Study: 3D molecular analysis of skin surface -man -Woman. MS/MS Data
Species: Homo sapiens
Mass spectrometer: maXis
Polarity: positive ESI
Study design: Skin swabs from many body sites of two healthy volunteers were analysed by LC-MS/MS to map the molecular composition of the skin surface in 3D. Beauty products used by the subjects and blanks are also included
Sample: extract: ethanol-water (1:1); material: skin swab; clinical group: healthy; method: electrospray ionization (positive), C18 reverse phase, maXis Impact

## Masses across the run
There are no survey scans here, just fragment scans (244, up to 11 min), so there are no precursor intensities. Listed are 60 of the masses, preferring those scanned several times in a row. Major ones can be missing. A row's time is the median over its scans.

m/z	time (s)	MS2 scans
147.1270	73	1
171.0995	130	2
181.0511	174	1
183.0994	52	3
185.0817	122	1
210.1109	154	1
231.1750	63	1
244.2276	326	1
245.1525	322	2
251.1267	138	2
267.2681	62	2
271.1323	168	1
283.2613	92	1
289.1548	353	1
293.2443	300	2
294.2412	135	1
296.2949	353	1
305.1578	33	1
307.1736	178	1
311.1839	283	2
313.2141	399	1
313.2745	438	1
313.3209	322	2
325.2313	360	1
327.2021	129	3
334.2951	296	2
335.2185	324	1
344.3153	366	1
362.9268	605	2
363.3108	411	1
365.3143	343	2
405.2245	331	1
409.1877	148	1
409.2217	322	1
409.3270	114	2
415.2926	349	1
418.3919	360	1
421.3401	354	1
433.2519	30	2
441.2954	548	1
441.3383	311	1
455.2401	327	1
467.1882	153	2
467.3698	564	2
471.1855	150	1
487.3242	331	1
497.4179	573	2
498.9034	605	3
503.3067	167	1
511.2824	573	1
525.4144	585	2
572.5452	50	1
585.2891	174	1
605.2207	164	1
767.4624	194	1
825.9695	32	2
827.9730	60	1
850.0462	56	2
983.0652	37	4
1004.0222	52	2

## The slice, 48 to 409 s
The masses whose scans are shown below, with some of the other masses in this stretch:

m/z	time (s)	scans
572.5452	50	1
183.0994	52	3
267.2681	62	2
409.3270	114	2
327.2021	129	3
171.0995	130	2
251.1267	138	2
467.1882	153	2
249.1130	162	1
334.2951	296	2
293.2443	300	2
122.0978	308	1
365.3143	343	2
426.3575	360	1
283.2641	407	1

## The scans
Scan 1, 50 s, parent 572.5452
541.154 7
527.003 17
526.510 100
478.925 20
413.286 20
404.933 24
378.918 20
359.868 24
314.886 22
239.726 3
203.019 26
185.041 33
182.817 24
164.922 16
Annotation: Reads as inorganic or metal-containing ion. Confidence 0.65.

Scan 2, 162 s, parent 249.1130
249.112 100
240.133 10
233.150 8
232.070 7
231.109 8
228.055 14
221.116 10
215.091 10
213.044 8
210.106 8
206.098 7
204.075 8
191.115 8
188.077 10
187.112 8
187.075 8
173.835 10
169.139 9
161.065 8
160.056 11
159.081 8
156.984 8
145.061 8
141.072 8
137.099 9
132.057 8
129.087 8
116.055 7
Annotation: Tentative composition C14H17O4+. Possibly formed in the source.

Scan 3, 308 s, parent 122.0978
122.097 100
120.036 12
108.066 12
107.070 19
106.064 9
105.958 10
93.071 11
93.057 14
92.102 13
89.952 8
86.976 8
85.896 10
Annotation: Tentative composition C8H12N+. This scan alone may not settle the call.

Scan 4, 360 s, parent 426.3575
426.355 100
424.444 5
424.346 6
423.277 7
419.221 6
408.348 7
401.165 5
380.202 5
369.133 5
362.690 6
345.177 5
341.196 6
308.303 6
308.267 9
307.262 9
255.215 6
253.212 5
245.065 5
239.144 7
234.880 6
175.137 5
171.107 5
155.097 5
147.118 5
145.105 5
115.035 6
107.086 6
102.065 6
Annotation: Tentative composition C25H48NO4+.

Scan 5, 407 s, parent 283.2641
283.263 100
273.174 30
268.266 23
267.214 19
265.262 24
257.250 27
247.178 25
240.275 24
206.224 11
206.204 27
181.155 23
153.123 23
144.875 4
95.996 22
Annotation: Tentative composition C18H35O2+. Another ion of the same compound would help confirm this. Some main peaks are unassigned, so the spectrum may be mixed.

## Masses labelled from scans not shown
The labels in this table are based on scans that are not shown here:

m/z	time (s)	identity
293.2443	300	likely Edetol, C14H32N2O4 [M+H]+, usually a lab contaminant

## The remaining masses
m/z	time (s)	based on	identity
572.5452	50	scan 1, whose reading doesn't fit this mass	unknown
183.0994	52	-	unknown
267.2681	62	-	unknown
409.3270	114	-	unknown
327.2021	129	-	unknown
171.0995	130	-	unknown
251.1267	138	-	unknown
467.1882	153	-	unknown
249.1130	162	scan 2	tentatively C14H17O4+
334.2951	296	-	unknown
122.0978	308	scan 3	tentatively C8H12N+
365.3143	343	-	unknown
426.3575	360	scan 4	tentatively C25H48NO4+
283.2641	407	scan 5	tentatively C18H35O2+ (the spectrum may be mixed)